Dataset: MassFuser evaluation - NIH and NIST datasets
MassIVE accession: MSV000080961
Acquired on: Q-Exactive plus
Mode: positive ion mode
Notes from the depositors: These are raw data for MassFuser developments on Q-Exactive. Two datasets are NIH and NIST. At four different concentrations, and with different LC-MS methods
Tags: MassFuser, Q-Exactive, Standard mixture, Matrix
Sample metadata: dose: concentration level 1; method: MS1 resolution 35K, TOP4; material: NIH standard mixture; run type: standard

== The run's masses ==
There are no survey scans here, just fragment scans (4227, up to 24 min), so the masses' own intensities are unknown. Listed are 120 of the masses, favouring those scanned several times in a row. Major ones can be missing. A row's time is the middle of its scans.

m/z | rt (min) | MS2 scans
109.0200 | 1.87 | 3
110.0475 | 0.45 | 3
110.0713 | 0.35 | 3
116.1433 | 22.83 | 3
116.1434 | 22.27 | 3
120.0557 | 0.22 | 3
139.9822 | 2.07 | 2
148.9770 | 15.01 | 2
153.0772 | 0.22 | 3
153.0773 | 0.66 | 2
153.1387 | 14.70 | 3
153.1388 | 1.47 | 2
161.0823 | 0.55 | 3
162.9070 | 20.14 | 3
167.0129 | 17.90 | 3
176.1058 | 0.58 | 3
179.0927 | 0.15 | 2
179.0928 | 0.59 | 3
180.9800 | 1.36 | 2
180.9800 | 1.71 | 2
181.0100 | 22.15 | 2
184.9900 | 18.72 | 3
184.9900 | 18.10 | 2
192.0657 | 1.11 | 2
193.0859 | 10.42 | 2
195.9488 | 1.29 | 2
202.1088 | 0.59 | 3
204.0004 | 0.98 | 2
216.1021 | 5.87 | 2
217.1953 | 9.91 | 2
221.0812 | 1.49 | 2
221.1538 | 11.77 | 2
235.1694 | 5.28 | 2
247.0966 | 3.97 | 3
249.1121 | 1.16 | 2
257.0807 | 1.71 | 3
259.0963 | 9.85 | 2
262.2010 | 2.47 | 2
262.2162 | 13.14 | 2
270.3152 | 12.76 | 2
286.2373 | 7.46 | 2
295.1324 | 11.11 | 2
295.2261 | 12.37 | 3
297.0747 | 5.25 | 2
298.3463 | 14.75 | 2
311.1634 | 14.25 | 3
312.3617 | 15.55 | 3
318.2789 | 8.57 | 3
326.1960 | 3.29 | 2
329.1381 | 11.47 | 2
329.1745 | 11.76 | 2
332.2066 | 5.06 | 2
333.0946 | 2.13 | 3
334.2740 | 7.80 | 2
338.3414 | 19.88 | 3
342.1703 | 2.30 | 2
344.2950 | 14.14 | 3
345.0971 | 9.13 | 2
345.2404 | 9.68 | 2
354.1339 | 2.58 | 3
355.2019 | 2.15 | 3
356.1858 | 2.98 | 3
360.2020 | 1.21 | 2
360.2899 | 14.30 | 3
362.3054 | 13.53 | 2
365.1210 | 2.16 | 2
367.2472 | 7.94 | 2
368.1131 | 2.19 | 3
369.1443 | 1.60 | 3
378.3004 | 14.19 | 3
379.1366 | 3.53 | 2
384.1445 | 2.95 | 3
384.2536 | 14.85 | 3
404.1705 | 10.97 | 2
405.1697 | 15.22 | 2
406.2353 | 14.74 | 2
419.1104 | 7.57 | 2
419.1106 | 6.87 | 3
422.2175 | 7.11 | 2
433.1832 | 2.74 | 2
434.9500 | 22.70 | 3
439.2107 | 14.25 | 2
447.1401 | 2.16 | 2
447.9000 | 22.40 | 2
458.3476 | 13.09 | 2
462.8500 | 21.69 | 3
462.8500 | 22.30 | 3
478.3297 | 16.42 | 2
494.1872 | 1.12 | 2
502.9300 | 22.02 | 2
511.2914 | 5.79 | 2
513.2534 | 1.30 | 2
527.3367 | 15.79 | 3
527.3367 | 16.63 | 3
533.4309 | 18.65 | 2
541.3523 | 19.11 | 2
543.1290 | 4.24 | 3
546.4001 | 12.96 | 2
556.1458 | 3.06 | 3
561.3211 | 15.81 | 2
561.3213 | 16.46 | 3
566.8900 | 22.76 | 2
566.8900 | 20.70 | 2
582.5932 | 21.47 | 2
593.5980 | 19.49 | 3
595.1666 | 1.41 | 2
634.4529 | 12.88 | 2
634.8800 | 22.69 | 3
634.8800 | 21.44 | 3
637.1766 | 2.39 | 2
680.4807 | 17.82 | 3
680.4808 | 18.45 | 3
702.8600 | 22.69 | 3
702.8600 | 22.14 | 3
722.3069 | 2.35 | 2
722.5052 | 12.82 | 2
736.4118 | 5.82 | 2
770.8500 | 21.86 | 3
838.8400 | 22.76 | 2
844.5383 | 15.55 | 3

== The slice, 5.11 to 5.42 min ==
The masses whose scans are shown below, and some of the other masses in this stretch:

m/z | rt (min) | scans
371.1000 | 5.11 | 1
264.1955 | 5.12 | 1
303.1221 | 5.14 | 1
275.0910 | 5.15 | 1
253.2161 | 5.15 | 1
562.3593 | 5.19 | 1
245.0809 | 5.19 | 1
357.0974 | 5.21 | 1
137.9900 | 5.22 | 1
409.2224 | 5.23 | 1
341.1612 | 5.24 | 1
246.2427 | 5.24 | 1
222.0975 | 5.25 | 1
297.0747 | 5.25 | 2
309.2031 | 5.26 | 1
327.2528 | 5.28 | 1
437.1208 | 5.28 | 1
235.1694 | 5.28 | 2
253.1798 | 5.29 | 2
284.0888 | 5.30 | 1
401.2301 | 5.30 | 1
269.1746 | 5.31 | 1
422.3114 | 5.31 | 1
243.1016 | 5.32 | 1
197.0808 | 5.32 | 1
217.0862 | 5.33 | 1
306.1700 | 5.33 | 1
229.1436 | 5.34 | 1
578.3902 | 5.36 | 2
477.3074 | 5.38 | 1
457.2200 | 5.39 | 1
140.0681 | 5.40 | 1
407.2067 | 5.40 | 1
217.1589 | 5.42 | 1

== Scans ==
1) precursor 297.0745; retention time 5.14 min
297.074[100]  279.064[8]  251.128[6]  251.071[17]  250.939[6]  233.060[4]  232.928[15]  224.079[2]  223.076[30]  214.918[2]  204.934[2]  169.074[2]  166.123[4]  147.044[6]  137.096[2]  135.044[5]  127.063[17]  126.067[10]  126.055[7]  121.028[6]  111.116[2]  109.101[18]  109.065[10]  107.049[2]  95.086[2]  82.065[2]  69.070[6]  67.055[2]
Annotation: Tentative composition C17H13O5+. This scan alone may not settle the call.

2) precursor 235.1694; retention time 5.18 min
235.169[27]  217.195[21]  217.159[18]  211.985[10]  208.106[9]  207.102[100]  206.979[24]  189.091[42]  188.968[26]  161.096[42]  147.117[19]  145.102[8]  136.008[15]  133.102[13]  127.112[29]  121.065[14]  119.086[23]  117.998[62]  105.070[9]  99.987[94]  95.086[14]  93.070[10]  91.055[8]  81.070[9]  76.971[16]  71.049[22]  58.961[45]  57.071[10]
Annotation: Tentative composition C15H23O2+. Much of the strong signal is not assigned to this ion.

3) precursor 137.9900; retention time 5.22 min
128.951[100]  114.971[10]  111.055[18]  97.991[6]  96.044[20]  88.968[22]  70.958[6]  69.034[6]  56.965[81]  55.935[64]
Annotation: Likely inorganic or metal-containing ion. Confidence 0.80.

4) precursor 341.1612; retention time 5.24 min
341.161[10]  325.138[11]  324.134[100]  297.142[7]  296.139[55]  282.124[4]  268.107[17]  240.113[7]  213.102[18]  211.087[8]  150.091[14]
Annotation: Tentative composition C18H21N4O3+. Confidence 0.63.
Peaks:
  341.161: C18H21N4O3+ precursor
  324.134: C18H18N3O3+
  296.139: C17H18N3O2+
  282.124: C16H16N3O2+
  268.107: C15H14N3O2+
  240.113: C14H14N3O+
  213.102: C13H13N2O+
  211.087: C13H11N2O+
  150.091: C9H12NO+
Structure candidates for C18H20N4O3 [M+H]+, most likely first:
  0.49 aurantiomide C, CC(C)C=C1NC(=O)C(CCC(N)=O)n2c1nc1ccccc1c2=O
  0.51 other

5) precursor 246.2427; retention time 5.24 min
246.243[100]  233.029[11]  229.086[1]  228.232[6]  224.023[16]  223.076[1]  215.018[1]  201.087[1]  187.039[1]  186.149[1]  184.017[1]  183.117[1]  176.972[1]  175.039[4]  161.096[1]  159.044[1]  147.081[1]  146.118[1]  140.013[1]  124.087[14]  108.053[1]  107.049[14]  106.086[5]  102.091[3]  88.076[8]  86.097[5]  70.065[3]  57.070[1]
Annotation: Tentative composition C14H32NO2+.

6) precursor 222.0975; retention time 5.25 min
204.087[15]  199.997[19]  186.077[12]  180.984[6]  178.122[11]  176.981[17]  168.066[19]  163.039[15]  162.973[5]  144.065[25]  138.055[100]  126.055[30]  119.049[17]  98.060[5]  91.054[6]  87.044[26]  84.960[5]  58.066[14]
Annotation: C8H16NO6+; most likely C8H15NO6 as [M+H]+. No structure assigned. Confidence 0.90. Class: Organooxygen compounds.
Peaks:
  204.087: C8H14NO5+
  186.077: C8H12NO4+
  168.066: C8H10NO3+
  144.065: C6H10NO3+
  138.055: C7H8NO2+
  126.055: C6H8NO2+
  98.060: C5H8NO+
  91.054: C7H7+
  87.044: C4H7O2+
  58.066: C3H8N+
Structure candidates for C8H15NO6 [M+H]+, most likely first:
  0.28 N-acetylglucosamine, CC(=O)NC1C(O)OC(CO)C(O)C1O
  0.11 N-Acetyl-D-Mannosamine, CC(=O)NC(C=O)C(O)C(O)C(O)CO
  0.61 other

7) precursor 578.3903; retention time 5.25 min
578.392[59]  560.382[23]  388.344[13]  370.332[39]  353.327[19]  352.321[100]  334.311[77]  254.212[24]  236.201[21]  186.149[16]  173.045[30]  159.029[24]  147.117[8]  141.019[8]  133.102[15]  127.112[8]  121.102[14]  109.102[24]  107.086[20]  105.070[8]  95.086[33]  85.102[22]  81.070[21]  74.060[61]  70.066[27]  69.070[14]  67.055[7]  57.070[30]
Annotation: Formula candidates: C29H56NO10+, score 0.85. If right, neutral C29H55NO10, [M+H]+. If C29H56NO10+: fragments: 560.382 C29H54NO9+, 388.344 C22H46NO4+, 370.332 C22H44NO3+, 352.321 C22H42NO2+, 334.311 C22H40NO+, 254.212 C15H28NO2+, 236.201 C15H26NO+, 186.149 C10H20NO2+, 173.045 C7H9O5+, 159.029 C6H7O5+, 147.117 C11H15+, 141.019 C6H5O4+, 133.102 C10H13+, 127.112 C8H15O+, 121.102 C9H13+, 109.102 C8H13+, 107.086 C8H11+, 105.070 C8H9+, 95.086 C7H11+, 85.102 C6H13+, 81.070 C6H9+, 74.060 C3H8NO+, 70.066 C4H8N+, 69.070 C5H9+, 67.055 C5H7+, 57.070 C4H9+.

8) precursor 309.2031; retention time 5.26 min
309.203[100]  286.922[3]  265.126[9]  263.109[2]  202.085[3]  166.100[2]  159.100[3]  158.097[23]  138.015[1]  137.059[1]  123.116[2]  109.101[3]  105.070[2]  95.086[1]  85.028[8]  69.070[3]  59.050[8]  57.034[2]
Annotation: Tentative composition C16H30NaO4+. This spectrum alone may not be enough to confirm it.

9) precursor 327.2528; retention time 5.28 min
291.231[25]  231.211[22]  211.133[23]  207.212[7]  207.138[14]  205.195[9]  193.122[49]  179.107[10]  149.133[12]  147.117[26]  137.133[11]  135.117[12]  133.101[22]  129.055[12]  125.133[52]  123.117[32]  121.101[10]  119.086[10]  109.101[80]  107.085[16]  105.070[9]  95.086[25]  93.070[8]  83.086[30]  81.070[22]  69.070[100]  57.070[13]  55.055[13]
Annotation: C19H35O4+; most likely C19H34O4 as [M+H]+. No structure assigned. Confidence 0.76.
Peaks:
  291.231: C19H31O2+
  231.211: C17H27+
  211.133: C12H19O3+
  205.195: C15H25+
  179.107: C11H15O2+
  149.133: C11H17+
  147.117: C11H15+
  137.133: C10H17+
  135.117: C10H15+
  133.101: C10H13+
  129.055: C6H9O3+
  125.133: C9H17+
  123.117: C9H15+
  121.101: C9H13+
  119.086: C9H11+
  109.101: C8H13+
  107.085: C8H11+
  105.070: C8H9+
  95.086: C7H11+
  93.070: C7H9+
  83.086: C6H11+
  81.070: C6H9+
  69.070: C5H9+
  57.070: C4H9+
  55.055: C4H7+

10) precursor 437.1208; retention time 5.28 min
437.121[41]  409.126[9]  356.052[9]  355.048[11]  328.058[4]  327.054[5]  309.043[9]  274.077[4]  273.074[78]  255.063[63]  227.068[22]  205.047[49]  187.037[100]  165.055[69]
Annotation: The ion is C22H22NaO8+. Confidence 0.98.
Peaks:
  437.121: C22H22NaO8+ precursor
  409.126: C21H22NaO7+
  273.074: C13H14NaO5+
  255.063: C13H12NaO4+
  227.068: C12H12NaO3+
  205.047: C9H10NaO4+
  187.037: C9H8NaO3+
  165.055: C9H9O3+

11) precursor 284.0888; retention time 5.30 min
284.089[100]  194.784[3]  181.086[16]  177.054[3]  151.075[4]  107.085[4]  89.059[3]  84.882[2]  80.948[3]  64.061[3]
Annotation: Formula candidates: C9H19NO7P+, score 0.11. Small ions: 107.085 C8H11+, 89.059 C4H9O2+.

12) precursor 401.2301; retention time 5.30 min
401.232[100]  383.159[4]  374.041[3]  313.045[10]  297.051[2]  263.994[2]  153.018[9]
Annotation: Tentative composition C22H34NaO5+.

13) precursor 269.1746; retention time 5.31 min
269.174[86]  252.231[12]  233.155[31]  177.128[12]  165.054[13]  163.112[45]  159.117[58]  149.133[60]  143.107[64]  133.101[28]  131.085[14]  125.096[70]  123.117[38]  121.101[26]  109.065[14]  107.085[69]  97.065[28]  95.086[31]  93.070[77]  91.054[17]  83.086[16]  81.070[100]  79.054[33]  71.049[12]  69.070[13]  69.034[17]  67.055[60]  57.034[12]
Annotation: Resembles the [M+H-H2O]+ spectrum of Dodecanedioic acid (O=C(O)CCCCCCCCCCC(=O)O, m/z 213.1485); the precursor differs by +C3H4O. That gives C15H25O4+. The scaffold is a hypothesis.
Peaks:
  269.174: C15H25O4+ precursor
  177.128: C12H17O+
  163.112: C11H15O+
  159.117: C12H15+
  149.133: C11H17+
  133.101: C10H13+
  131.085: C10H11+
  125.096: C8H13O+
  123.117: C9H15+
  121.101: C9H13+
  107.085: C8H11+
  97.065: C6H9O+
  95.086: C7H11+
  93.070: C7H9+
  91.054: C7H7+
  83.086: C6H11+
  81.070: C6H9+
  79.054: C6H7+
  71.049: C4H7O+
  69.070: C5H9+
  67.055: C5H7+
  57.034: C3H5O+

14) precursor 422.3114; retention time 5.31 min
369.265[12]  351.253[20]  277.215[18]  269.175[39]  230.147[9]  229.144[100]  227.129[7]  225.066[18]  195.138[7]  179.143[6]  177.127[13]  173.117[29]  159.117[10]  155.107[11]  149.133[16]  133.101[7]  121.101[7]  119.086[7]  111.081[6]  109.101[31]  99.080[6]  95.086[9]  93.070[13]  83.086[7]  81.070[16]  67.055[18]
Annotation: Probably MG 18:1;O3, C21H40O7, as [M+NH4]+. Confidence 0.73.
Peaks:
  369.265: C21H37O5+
  351.253: C21H35O4+
  277.215: C18H29O2+
  229.144: C12H21O4+
  227.129: C12H19O4+
  195.138: C12H19O2+
  179.143: C12H19O+
  177.127: C12H17O+
  173.117: C9H17O3+
  159.117: C12H15+
  155.107: C9H15O2+
  149.133: C11H17+
  133.101: C10H13+
  121.101: C9H13+
  119.086: C9H11+
  111.081: C7H11O+
  109.101: C8H13+
  99.080: C6H11O+
  95.086: C7H11+
  93.070: C7H9+
  83.086: C6H11+
  81.070: C6H9+
  67.055: C5H7+

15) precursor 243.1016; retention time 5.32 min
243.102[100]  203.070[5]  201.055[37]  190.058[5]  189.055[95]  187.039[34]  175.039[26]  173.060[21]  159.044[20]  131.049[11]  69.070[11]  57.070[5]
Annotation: The ion is C15H15O3+. Confidence 1.00. Class: Coumarins and derivatives.
Peaks:
  243.102: C15H15O3+ precursor
  203.070: C12H11O3+
  201.055: C12H9O3+
  189.055: C11H9O3+
  187.039: C11H7O3+
  175.039: C10H7O3+
  173.060: C11H9O2+
  159.044: C10H7O2+
  131.049: C9H7O+
  69.070: C5H9+
  57.070: C4H9+

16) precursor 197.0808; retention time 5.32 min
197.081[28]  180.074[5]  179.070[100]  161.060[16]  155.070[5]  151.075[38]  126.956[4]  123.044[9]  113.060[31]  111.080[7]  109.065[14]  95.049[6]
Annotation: The ion is C10H13O4+. May be an in-source fragment. Confidence 1.00.
Peaks:
  197.081: C10H13O4+ precursor
  179.070: C10H11O3+
  161.060: C10H9O2+
  155.070: C8H11O3+
  151.075: C9H11O2+
  123.044: C7H7O2+
  113.060: C6H9O2+
  111.080: C7H11O+
  109.065: C7H9O+
  95.049: C6H7O+

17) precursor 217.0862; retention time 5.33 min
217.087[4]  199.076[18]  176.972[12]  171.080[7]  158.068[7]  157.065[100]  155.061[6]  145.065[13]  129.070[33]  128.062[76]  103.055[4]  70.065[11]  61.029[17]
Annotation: The ion is best explained as C13H13O3+.
Peaks:
  217.087: C13H13O3+ precursor
  199.076: C13H11O2+
  171.080: C12H11O+
  157.065: C11H9O+
  145.065: C10H9O+
  129.070: C10H9+
  128.062: C10H8+•
  103.055: C8H7+
  61.029: C2H5O2+

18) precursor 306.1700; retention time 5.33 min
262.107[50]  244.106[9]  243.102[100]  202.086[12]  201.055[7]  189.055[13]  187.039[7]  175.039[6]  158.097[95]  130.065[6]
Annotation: The ion is C17H24NO4+. Confidence 0.96. Class: Coumarins and derivatives.
Peaks:
  262.107: C14H16NO4+
  243.102: C15H15O3+
  202.086: C12H12NO2+
  189.055: C11H9O3+
  175.039: C10H7O3+
  158.097: C11H12N+

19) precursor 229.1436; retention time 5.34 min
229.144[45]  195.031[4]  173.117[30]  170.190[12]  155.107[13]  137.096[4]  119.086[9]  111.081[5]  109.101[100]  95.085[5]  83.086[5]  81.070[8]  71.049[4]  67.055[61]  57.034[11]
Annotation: C12H21O4+; most likely C12H20O4 as [M+H]+. No structure assigned. Confidence 0.95.
Peaks:
  229.144: C12H21O4+ precursor
  173.117: C9H17O3+
  155.107: C9H15O2+
  137.096: C9H13O+
  119.086: C9H11+
  111.081: C7H11O+
  109.101: C8H13+
  95.085: C7H11+
  83.086: C6H11+
  81.070: C6H9+
  71.049: C4H7O+
  67.055: C5H7+
  57.034: C3H5O+

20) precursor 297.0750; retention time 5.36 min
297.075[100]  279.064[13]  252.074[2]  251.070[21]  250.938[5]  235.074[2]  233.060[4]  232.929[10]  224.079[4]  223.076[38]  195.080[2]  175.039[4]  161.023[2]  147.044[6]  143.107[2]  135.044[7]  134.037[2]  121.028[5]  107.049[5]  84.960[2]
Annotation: Tentative composition C17H13O5+. Confidence 0.56.
Peaks:
  297.075: C17H13O5+ precursor
  279.064: C17H11O4+
  251.070: C16H11O3+
  233.060: C16H9O2+
  223.076: C15H11O2+
  195.080: C14H11O+
  175.039: C10H7O3+
  161.023: C9H5O3+
  147.044: C9H7O2+
  135.044: C8H7O2+
  121.028: C7H5O2+
  107.049: C7H7O+
Structure candidates for C17H12O5 [M+H]+, most likely first:
  0.31 aspulvinone E, O=C1OC(=Cc2ccc(O)cc2)C(O)=C1c1ccc(O)cc1
  0.04 Gyrocyanin, O=C1C(O)=C(c2ccc(O)cc2)C(=O)C1c1ccc(O)cc1
  0.65 other

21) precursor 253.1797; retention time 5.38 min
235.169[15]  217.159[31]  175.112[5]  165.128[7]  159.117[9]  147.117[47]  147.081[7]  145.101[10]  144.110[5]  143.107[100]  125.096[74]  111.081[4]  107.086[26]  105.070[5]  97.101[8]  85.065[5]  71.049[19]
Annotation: The ion is C15H25O3+. Confidence 1.00.
Peaks:
  235.169: C15H23O2+
  217.159: C15H21O+
  175.112: C12H15O+
  165.128: C11H17O+
  159.117: C12H15+
  147.117: C11H15+
  143.107: C8H15O2+
  125.096: C8H13O+
  111.081: C7H11O+
  107.086: C8H11+
  105.070: C8H9+
  97.101: C7H13+
  85.065: C5H9O+
  71.049: C4H7O+

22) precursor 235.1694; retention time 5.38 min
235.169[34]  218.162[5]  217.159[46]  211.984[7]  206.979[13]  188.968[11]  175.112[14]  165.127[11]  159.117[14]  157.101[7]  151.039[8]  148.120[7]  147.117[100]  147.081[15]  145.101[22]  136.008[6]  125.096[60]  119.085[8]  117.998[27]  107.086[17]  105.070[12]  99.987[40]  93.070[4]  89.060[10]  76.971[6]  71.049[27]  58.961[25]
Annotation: The ion is C15H23O2+. Confidence 0.99.
Peaks:
  235.169: C15H23O2+ precursor
  217.159: C15H21O+
  175.112: C12H15O+
  165.127: C11H17O+
  159.117: C12H15+
  157.101: C12H13+
  147.117: C11H15+
  147.081: C10H11O+
  145.101: C11H13+
  125.096: C8H13O+
  119.085: C9H11+
  107.086: C8H11+
  105.070: C8H9+
  93.070: C7H9+
  71.049: C4H7O+

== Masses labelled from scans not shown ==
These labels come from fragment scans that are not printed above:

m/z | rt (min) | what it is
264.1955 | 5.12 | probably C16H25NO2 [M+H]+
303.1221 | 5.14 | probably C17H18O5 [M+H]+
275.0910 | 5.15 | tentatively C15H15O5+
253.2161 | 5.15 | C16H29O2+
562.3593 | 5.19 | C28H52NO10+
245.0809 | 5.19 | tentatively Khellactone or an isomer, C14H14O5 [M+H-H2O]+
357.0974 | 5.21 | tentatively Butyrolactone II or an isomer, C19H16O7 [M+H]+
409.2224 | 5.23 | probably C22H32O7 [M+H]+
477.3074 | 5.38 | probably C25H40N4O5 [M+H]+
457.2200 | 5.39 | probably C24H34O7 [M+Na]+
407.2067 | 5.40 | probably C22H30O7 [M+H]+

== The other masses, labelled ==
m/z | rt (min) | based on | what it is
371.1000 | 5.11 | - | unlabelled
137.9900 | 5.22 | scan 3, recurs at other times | probably an inorganic or metal-containing ion (perhaps background, or a peak's tail)
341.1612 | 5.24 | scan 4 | tentatively C18H21N4O3+
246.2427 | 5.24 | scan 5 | tentatively C14H32NO2+
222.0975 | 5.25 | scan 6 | probably C8H15NO6 [M+H]+
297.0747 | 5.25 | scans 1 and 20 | tentatively C17H13O5+
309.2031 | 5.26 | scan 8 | tentatively C16H30NaO4+
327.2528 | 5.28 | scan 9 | probably C19H34O4 [M+H]+
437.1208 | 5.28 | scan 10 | C22H22NaO8+
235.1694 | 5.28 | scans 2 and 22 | tentatively C15H23O2+ (the spectrum may be mixed)
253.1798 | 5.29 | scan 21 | C15H25O3+
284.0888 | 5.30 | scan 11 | unlabelled
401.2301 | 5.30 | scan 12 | tentatively C22H34NaO5+
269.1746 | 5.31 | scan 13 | C15H25O4+
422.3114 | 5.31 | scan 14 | likely MG 18:1;O3, C21H40O7 [M+NH4]+
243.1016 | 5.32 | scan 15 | C15H15O3+
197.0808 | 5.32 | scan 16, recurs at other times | C10H13O4+ (perhaps background, or a peak's tail)
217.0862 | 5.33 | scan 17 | C13H13O3+
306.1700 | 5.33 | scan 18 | C17H24NO4+
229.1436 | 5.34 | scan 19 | probably C12H20O4 [M+H]+
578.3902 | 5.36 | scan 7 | unlabelled
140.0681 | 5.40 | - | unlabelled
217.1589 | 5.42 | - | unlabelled